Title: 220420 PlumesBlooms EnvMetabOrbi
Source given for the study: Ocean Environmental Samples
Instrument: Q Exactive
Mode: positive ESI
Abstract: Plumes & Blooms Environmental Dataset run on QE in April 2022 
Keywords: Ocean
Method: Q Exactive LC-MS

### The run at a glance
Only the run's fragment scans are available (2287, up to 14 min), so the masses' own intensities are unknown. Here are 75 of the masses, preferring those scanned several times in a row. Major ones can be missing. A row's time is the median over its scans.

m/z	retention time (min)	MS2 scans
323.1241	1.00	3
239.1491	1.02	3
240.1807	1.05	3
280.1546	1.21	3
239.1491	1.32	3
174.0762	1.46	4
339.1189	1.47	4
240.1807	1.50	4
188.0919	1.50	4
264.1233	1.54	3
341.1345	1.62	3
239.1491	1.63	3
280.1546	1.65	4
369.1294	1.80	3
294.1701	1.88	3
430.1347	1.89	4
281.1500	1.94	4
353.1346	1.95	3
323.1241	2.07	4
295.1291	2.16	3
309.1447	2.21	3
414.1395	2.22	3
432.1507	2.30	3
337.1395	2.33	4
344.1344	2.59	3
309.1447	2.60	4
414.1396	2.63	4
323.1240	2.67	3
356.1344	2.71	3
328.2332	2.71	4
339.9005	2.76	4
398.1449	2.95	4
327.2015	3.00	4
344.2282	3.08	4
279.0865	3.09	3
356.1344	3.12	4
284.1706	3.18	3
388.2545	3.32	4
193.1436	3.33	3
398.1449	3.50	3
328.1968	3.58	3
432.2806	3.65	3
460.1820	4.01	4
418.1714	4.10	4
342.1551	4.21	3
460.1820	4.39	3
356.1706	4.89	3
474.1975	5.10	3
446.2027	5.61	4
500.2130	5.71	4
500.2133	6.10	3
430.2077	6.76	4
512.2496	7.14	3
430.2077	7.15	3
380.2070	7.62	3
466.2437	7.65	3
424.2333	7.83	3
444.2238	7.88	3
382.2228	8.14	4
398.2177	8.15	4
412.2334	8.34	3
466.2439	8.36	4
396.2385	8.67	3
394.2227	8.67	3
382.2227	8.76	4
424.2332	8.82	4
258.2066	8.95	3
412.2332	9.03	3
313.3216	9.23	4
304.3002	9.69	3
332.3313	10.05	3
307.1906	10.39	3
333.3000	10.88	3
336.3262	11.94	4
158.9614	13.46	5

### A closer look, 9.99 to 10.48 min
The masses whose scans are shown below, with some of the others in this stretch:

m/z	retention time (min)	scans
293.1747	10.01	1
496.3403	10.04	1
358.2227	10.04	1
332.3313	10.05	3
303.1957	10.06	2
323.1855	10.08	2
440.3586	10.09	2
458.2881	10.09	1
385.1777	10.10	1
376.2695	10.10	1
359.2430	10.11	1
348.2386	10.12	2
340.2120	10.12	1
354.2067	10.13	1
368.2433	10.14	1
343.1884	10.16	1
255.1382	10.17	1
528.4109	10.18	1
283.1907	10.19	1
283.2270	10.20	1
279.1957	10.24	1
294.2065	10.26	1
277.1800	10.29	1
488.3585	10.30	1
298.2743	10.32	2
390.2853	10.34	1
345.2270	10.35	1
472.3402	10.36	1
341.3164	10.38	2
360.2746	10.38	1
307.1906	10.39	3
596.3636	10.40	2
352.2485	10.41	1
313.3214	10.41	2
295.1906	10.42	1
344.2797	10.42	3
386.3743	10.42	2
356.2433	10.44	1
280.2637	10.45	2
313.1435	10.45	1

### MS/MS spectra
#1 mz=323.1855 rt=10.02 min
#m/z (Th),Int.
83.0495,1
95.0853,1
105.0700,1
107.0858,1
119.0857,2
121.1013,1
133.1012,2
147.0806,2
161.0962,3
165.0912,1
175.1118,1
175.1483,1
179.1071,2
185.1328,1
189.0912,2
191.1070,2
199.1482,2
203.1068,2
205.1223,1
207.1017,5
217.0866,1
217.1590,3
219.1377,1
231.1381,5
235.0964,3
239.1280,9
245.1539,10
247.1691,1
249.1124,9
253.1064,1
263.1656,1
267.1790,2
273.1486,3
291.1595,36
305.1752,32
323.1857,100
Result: Ion C18H27O5+, likely [M+H]+ of C18H26O5; structure open. (p = 0.97).
Annotated peaks:
  323.1857 C18H27O5+ precursor
  305.1752 C18H25O4+
  291.1595 C17H23O4+
  273.1486 C17H21O3+
  249.1124 C14H17O4+
  245.1539 C16H21O2+
  239.1280 C13H19O4+
  235.0964 C13H15O4+
  231.1381 C15H19O2+
  217.1590 C15H21O+
  207.1017 C12H15O3+
  203.1068 C13H15O2+
  199.1482 C15H19+
  191.1070 C12H15O2+
  189.0912 C12H13O2+
  179.1071 C11H15O2+
  161.0962 C11H13O+
  147.0806 C10H11O+
  133.1012 C10H13+
  119.0857 C9H11+

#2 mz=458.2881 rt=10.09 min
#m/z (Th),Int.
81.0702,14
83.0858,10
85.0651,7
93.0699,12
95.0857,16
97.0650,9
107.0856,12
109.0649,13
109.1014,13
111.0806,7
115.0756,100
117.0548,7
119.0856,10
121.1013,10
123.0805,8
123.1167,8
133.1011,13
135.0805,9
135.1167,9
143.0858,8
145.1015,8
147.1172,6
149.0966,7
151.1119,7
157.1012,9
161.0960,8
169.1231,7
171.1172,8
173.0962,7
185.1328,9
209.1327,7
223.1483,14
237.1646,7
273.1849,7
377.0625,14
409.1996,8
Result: By mass alone: 171.1172 C13H15+, 161.0960 C11H13O+, 157.1012 C12H13+, 151.1119 C10H15O+, 149.0966 C10H13O+, 147.1172 C11H15+, 145.1015 C11H13+, 143.0858 C11H11+, 135.1167 C10H15+, 135.0805 C9H11O+, 133.1011 C10H13+, 123.1167 C9H15+, 123.0805 C8H11O+, 121.1013 C9H13+, 119.0856 C9H11+, 117.0548 C5H9O3+, 115.0756 C6H11O2+, 111.0806 C7H11O+, 109.1014 C8H13+, 109.0649 C7H9O+, 107.0856 C8H11+, 97.0650 C6H9O+, 95.0857 C7H11+, 93.0699 C7H9+, 85.0651 C5H9O+, 83.0858 C6H11+, 81.0702 C6H9+. Tentative formulas, best first: C20H45NO8P+ 0.17.

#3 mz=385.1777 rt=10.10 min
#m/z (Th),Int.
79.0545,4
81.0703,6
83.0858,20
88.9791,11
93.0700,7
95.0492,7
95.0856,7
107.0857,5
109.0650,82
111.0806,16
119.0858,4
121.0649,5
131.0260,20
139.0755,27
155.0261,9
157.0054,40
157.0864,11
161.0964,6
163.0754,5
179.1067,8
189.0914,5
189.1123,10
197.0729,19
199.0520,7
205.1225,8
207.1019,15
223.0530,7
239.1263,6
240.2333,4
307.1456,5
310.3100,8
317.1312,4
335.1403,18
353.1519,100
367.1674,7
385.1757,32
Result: Neutral losses: CH4O to 353.1519. Tentative formulas, best first: C19H30O6P+ 0.81. Top candidate: [M+H]+ of C19H29O6P. Assuming C19H30O6P+: peaks explained: 367.1674 C19H28O5P+, 353.1519 C18H26O5P+, 335.1403 C18H24O4P+, 317.1312 C18H22O3P+, 307.1456 C17H24O3P+, 223.0530 C11H12O3P+, 207.1019 C12H15O3+, 205.1225 C13H17O2+, 199.0520 C9H12O3P+, 189.0914 C12H13O2+, 179.1067 C11H15O2+, 163.0754 C10H11O2+, 161.0964 C11H13O+, 157.0864 C8H13O3+, 157.0054 C6H6O3P+, 139.0755 C8H11O2+, 121.0649 C8H9O+, 119.0858 C9H11+, 111.0806 C7H11O+, 109.0650 C7H9O+, 107.0857 C8H11+, 95.0856 C7H11+, 95.0492 C6H7O+, 93.0700 C7H9+, 83.0858 C6H11+, 81.0703 C6H9+, 79.0545 C6H7+.

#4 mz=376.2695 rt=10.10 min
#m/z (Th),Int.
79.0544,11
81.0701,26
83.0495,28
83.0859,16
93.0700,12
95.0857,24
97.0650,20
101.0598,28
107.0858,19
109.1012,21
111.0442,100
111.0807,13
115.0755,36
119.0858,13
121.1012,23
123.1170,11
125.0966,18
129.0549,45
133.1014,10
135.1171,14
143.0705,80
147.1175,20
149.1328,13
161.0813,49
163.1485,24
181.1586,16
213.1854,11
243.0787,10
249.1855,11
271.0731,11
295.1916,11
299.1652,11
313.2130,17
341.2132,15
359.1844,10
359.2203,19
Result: Ion C19H38NO6+, likely [M+NH4]+ of C19H34O6; structure open. (p = 0.94). Likely class: Fatty Acyls.
Annotated peaks:
  295.1916 C17H27O4+
  249.1855 C16H25O2+
  213.1854 C13H25O2+
  181.1586 C12H21O+
  163.1485 C12H19+
  161.0813 C7H13O4+
  149.1328 C11H17+
  147.1175 C11H15+
  143.0705 C7H11O3+
  135.1171 C10H15+
  133.1014 C10H13+
  129.0549 C6H9O3+
  125.0966 C8H13O+
  123.1170 C9H15+
  121.1012 C9H13+
  119.0858 C9H11+
  115.0755 C6H11O2+
  111.0807 C7H11O+
  111.0442 C6H7O2+
  109.1012 C8H13+
  107.0858 C8H11+
  101.0598 C5H9O2+
  97.0650 C6H9O+
  95.0857 C7H11+
  93.0700 C7H9+
  83.0859 C6H11+
  83.0495 C5H7O+
  81.0701 C6H9+
  79.0544 C6H7+

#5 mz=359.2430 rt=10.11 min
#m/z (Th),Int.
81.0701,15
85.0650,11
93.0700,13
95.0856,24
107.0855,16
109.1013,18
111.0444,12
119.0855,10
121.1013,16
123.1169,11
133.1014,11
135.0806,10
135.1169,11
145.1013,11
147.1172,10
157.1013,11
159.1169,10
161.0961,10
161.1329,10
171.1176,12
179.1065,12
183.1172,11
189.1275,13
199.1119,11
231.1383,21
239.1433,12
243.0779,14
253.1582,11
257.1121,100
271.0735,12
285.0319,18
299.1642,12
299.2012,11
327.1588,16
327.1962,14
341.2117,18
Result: Appears at about the same time as scan 4, and together they fit one molecule, C19H34O6, as [M+NH4]+ there and [M+H]+ here. That would make the ion C19H35O6+.
Annotated peaks:
  189.1275 C13H17O+
  183.1172 C14H15+
  179.1065 C11H15O2+
  171.1176 C13H15+
  161.1329 C12H17+
  161.0961 C11H13O+
  159.1169 C12H15+
  157.1013 C12H13+
  147.1172 C11H15+
  145.1013 C11H13+
  135.1169 C10H15+
  135.0806 C9H11O+
  133.1014 C10H13+
  123.1169 C9H15+
  121.1013 C9H13+
  119.0855 C9H11+
  111.0444 C6H7O2+
  109.1013 C8H13+
  107.0855 C8H11+
  95.0856 C7H11+
  93.0700 C7H9+
  85.0650 C5H9O+
  81.0701 C6H9+

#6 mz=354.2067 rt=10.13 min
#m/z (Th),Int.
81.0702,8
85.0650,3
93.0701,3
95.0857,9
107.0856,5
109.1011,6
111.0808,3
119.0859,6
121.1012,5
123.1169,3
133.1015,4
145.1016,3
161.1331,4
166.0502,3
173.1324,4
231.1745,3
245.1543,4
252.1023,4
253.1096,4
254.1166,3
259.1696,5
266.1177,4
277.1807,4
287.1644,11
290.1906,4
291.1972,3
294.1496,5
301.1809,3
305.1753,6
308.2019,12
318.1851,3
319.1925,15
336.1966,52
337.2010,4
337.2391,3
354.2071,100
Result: Tentative composition C22H28NO3+. This scan alone may not settle the call. (p = 0.82).
Annotated peaks:
  354.2071 C22H28NO3+ precursor
  336.1966 C22H26NO2+
  319.1925 C22H25NO+•
  318.1851 C22H24NO+
  308.2019 C21H26NO+
  301.1809 C19H25O3+
  294.1496 C19H20NO2+
  290.1906 C21H24N+
  287.1644 C18H23O3+
  277.1807 C17H25O3+
  266.1177 C17H16NO2+
  259.1696 C17H23O2+
  252.1023 C16H14NO2+
  245.1543 C16H21O2+
  231.1745 C16H23O+
  173.1324 C13H17+
  166.0502 C8H8NO3+
  161.1331 C12H17+
  145.1016 C11H13+
  133.1015 C10H13+
  123.1169 C9H15+
  121.1012 C9H13+
  119.0859 C9H11+
  111.0808 C7H11O+
  109.1011 C8H13+
  107.0856 C8H11+
  95.0857 C7H11+
  93.0701 C7H9+
  85.0650 C5H9O+
  81.0702 C6H9+

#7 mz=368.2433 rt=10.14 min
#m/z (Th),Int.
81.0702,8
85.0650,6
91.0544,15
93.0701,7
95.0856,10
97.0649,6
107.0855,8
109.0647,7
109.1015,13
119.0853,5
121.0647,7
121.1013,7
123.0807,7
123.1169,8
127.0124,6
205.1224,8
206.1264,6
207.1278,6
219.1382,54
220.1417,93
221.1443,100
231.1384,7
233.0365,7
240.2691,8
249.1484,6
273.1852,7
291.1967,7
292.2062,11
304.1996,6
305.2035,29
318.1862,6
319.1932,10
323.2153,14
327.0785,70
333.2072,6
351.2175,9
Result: Ion C20H34NO5+, likely [M+NH4]+ of C20H30O5; structure open. Some main peaks are unassigned, so the spectrum may be mixed.

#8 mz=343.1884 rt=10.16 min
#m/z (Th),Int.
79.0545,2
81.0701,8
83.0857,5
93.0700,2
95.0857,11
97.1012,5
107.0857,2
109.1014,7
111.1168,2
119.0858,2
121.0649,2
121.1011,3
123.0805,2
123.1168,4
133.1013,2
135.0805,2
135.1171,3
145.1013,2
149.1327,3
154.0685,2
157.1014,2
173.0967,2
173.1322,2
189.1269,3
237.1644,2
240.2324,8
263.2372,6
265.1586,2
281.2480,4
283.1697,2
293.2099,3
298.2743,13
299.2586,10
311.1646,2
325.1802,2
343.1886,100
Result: Composition C19H28NaO4+; not identified further. Another ion of the same compound would help confirm this. (p = 0.98).
Annotated peaks:
  343.1886 C19H28NaO4+ precursor
  283.1697 C19H23O2+
  265.1586 C19H21O+
  237.1644 C18H21+
  189.1269 C13H17O+
  173.1322 C13H17+
  173.0967 C12H13O+
  157.1014 C12H13+
  149.1327 C11H17+
  145.1013 C11H13+
  135.1171 C10H15+
  135.0805 C9H11O+
  133.1013 C10H13+
  123.1168 C9H15+
  123.0805 C8H11O+
  121.1011 C9H13+
  121.0649 C8H9O+
  119.0858 C9H11+
  111.1168 C8H15+
  109.1014 C8H13+
  107.0857 C8H11+
  97.1012 C7H13+
  95.0857 C7H11+
  93.0700 C7H9+
  83.0857 C6H11+
  81.0701 C6H9+
  79.0545 C6H7+

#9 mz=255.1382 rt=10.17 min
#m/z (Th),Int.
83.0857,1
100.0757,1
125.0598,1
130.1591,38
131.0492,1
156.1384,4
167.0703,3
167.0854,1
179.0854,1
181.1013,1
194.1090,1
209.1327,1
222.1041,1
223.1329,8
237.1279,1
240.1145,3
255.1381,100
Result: Tentative composition C17H19O2+. This spectrum alone may not be enough to confirm it.

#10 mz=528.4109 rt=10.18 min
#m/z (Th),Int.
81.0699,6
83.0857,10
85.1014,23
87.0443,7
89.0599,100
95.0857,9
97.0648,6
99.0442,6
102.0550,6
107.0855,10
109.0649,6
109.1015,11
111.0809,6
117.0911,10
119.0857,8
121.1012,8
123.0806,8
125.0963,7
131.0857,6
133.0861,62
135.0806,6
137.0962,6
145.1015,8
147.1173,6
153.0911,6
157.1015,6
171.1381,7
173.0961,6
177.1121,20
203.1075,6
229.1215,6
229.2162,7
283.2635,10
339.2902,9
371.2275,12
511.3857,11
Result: Ion C26H58NO9+, likely [M+NH4]+ of C26H54O9; structure open. (p = 0.94).
Structure candidates for C26H54O9 [M+NH4]+, most likely first:
  CCCCCCCCCCOCCOCCOCCOCCOCCOCCOCCOCCO, p=46%
  CC(C)CCCCCCCOCCOCCOCCOCCOCCOCCOCCOCCO, p=5%
  something else, p=49%
Annotated peaks:
  511.3857 C26H55O9+
  371.2275 C16H35O9+
  283.2635 C18H35O2+
  229.2162 C14H29O2+
  203.1075 C13H15O2+
  177.1121 C8H17O4+
  173.0961 C12H13O+
  171.1381 C10H19O2+
  157.1015 C12H13+
  153.0911 C9H13O2+
  147.1173 C11H15+
  145.1015 C11H13+
  137.0962 C9H13O+
  135.0806 C9H11O+
  133.0861 C6H13O3+
  131.0857 C10H11+
  125.0963 C8H13O+
  123.0806 C8H11O+
  121.1012 C9H13+
  119.0857 C9H11+
  117.0911 C6H13O2+
  111.0809 C7H11O+
  109.1015 C8H13+
  109.0649 C7H9O+
  107.0855 C8H11+
  99.0442 C5H7O2+
  97.0648 C6H9O+
  95.0857 C7H11+
  89.0599 C4H9O2+
  87.0443 C4H7O2+
  85.1014 C6H13+
  83.0857 C6H11+
  81.0699 C6H9+

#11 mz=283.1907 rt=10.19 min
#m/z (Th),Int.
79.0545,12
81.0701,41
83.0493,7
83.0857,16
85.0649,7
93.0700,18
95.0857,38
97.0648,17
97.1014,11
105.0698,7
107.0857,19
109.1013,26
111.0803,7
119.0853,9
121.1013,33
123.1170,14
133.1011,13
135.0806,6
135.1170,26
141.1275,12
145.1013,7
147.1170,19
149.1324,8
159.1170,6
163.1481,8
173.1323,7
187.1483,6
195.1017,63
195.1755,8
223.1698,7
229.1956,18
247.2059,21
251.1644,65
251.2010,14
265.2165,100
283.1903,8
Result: Ion C16H27O4+, likely [M+H]+ of C16H26O4; structure open. (p = 0.91).
Annotated peaks:
  283.1903 C16H27O4+ precursor
  251.1644 C15H23O3+
  223.1698 C14H23O2+
  195.1755 C13H23O+
  195.1017 C11H15O3+
  187.1483 C14H19+
  173.1323 C13H17+
  163.1481 C12H19+
  149.1324 C11H17+
  147.1170 C11H15+
  145.1013 C11H13+
  141.1275 C9H17O+
  135.1170 C10H15+
  135.0806 C9H11O+
  133.1011 C10H13+
  123.1170 C9H15+
  121.1013 C9H13+
  119.0853 C9H11+
  111.0803 C7H11O+
  109.1013 C8H13+
  107.0857 C8H11+
  105.0698 C8H9+
  97.1014 C7H13+
  97.0648 C6H9O+
  95.0857 C7H11+
  93.0700 C7H9+
  85.0649 C5H9O+
  83.0857 C6H11+
  83.0493 C5H7O+
  81.0701 C6H9+
  79.0545 C6H7+

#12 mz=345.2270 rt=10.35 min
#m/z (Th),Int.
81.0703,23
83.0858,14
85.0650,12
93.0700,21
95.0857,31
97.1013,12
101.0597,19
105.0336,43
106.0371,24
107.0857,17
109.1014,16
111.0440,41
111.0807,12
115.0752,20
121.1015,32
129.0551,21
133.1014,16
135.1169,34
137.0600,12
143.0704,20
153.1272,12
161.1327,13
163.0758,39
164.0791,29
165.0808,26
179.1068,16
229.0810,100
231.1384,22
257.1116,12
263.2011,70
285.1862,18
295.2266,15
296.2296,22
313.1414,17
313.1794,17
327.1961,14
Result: Tentative composition C18H33O6+. Another ion of the same compound would help confirm this. (p = 0.72).
Annotated peaks:
  263.2011 C17H27O2+
  231.1384 C15H19O2+
  179.1068 C11H15O2+
  163.0758 C10H11O2+
  161.1327 C12H17+
  153.1272 C10H17O+
  143.0704 C7H11O3+
  137.0600 C8H9O2+
  135.1169 C10H15+
  133.1014 C10H13+
  129.0551 C6H9O3+
  121.1015 C9H13+
  115.0752 C6H11O2+
  111.0807 C7H11O+
  111.0440 C6H7O2+
  109.1014 C8H13+
  107.0857 C8H11+
  105.0336 C7H5O+
  101.0597 C5H9O2+
  97.1013 C7H13+
  95.0857 C7H11+
  93.0700 C7H9+
  85.0650 C5H9O+
  83.0858 C6H11+
  81.0703 C6H9+

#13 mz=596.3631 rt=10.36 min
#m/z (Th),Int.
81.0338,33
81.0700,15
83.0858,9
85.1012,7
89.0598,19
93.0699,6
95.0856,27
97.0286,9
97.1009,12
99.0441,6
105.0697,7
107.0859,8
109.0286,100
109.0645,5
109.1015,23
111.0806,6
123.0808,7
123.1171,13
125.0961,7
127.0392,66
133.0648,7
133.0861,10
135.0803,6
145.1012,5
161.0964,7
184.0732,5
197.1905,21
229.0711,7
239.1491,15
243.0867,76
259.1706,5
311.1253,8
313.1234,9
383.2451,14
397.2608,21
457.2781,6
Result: Ion C28H54NO12+, likely [M+NH4]+ of C28H50O12; structure open. (p = 0.87). Likely class: Saccharolipids. This scan alone may not settle the call.
Annotated peaks:
  313.1234 C22H17O2+
  243.0867 C11H15O6+
  239.1491 C10H23O6+
  229.0711 C10H13O6+
  197.1905 C13H25O+
  161.0964 C11H13O+
  145.1012 C11H13+
  135.0803 C9H11O+
  133.0861 C6H13O3+
  133.0648 C9H9O+
  127.0392 C6H7O3+
  125.0961 C8H13O+
  123.1171 C9H15+
  123.0808 C8H11O+
  111.0806 C7H11O+
  109.1015 C8H13+
  109.0645 C7H9O+
  109.0286 C6H5O2+
  107.0859 C8H11+
  105.0697 C8H9+
  99.0441 C5H7O2+
  97.1009 C7H13+
  97.0286 C5H5O2+
  95.0856 C7H11+
  93.0699 C7H9+
  89.0598 C4H9O2+
  85.1012 C6H13+
  83.0858 C6H11+
  81.0700 C6H9+
  81.0338 C5H5O+

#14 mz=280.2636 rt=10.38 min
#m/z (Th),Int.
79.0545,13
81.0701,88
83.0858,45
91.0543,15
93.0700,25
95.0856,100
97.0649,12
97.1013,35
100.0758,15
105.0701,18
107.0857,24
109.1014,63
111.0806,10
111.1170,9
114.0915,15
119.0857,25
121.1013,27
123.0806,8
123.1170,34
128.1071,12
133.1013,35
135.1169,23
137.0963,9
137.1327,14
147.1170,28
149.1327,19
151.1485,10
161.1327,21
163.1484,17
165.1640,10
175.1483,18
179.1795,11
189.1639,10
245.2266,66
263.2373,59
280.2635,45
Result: Composition C18H34NO+; not identified further. (p = 0.99). Likely class: Fatty Acyls.
Annotated peaks:
  280.2635 C18H34NO+ precursor
  263.2373 C18H31O+
  245.2266 C18H29+
  179.1795 C13H23+
  165.1640 C12H21+
  163.1484 C12H19+
  151.1485 C11H19+
  149.1327 C11H17+
  147.1170 C11H15+
  137.1327 C10H17+
  137.0963 C9H13O+
  135.1169 C10H15+
  133.1013 C10H13+
  128.1071 C7H14NO+
  123.1170 C9H15+
  123.0806 C8H11O+
  121.1013 C9H13+
  119.0857 C9H11+
  114.0915 C6H12NO+
  111.1170 C8H15+
  111.0806 C7H11O+
  109.1014 C8H13+
  107.0857 C8H11+
  105.0701 C8H9+
  100.0758 C5H10NO+
  97.1013 C7H13+
  97.0649 C6H9O+
  95.0856 C7H11+
  93.0700 C7H9+
  91.0543 C7H7+
  83.0858 C6H11+
  81.0701 C6H9+
  79.0545 C6H7+

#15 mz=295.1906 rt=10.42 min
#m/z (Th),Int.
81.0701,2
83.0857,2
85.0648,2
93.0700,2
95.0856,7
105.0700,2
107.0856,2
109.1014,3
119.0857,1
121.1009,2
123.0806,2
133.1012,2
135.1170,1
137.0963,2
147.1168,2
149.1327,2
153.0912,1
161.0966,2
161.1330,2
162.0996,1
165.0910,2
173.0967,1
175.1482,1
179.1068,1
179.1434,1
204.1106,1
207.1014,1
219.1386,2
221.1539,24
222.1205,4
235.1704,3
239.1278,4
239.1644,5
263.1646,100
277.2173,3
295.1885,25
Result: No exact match. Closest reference: Methyl jasmonate, CCC=CCC1C(=O)CCC1CC(=O)OC ([M+H]+ 225.1485), shifted by +70.0419 (+C4H6O). Formula C17H26O4, [M+H]+. The link is tentative.
Annotated peaks:
  295.1885 C17H27O4+ precursor
  263.1646 C16H23O3+
  239.1278 C13H19O4+
  235.1704 C15H23O2+
  221.1539 C14H21O2+
  219.1386 C14H19O2+
  207.1014 C12H15O3+
  179.1434 C12H19O+
  179.1068 C11H15O2+
  165.0910 C10H13O2+
  161.1330 C12H17+
  161.0966 C11H13O+
  153.0912 C9H13O2+
  149.1327 C11H17+
  147.1168 C11H15+
  137.0963 C9H13O+
  133.1012 C10H13+
  123.0806 C8H11O+
  121.1009 C9H13+
  119.0857 C9H11+
  109.1014 C8H13+
  107.0856 C8H11+
  105.0700 C8H9+
  95.0856 C7H11+
  93.0700 C7H9+
  85.0648 C5H9O+
  83.0857 C6H11+
  81.0701 C6H9+

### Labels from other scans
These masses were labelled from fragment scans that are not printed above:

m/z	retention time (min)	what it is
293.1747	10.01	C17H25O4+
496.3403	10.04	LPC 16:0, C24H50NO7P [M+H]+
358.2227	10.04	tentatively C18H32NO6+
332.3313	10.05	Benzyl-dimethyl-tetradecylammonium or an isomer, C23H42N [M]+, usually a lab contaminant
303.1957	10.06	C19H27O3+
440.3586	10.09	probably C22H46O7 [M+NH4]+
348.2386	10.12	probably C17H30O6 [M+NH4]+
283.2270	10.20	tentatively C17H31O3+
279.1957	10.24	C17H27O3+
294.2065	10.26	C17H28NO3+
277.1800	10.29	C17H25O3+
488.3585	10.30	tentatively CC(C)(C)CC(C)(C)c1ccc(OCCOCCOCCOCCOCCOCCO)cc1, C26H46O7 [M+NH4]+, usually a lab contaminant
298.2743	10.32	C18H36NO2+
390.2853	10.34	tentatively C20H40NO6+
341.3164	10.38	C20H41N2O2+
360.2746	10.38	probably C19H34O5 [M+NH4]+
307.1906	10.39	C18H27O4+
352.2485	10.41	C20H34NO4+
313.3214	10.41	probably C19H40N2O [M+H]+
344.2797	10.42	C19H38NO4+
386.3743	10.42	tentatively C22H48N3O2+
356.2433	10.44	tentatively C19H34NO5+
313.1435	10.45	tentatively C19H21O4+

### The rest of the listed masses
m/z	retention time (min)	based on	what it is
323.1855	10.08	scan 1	probably C18H26O5 [M+H]+
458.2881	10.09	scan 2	unknown
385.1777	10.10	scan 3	unknown
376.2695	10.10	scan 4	probably C19H34O6 [M+NH4]+
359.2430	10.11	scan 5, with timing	probably [M+H]+ of the molecule that gives 376.2695 (C19H34O6)
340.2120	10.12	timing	probably [M+NH4]+ of the molecule that gives 323.1855 (C18H26O5)
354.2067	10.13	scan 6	tentatively C22H28NO3+
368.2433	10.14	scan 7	probably C20H30O5 [M+NH4]+ (the spectrum may be mixed)
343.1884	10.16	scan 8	probably C19H28NaO4+
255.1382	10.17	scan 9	tentatively C17H19O2+
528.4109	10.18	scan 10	probably C26H54O9 [M+NH4]+
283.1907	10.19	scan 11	probably C16H26O4 [M+H]+
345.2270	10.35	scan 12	tentatively C18H33O6+
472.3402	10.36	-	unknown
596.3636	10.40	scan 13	probably C28H50O12 [M+NH4]+
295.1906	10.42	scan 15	probably C17H26O4 [M+H]+
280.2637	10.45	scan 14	C18H34NO+

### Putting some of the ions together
- At 10.08 min, 2 masses probably come from one molecule, C18H26O5: 323.1855 [M+H]+ and 340.2120 [M+NH4]+.
- At 10.10 min, 2 masses probably come from one molecule, C19H34O6: 376.2695 [M+NH4]+ and 359.2430 [M+H]+.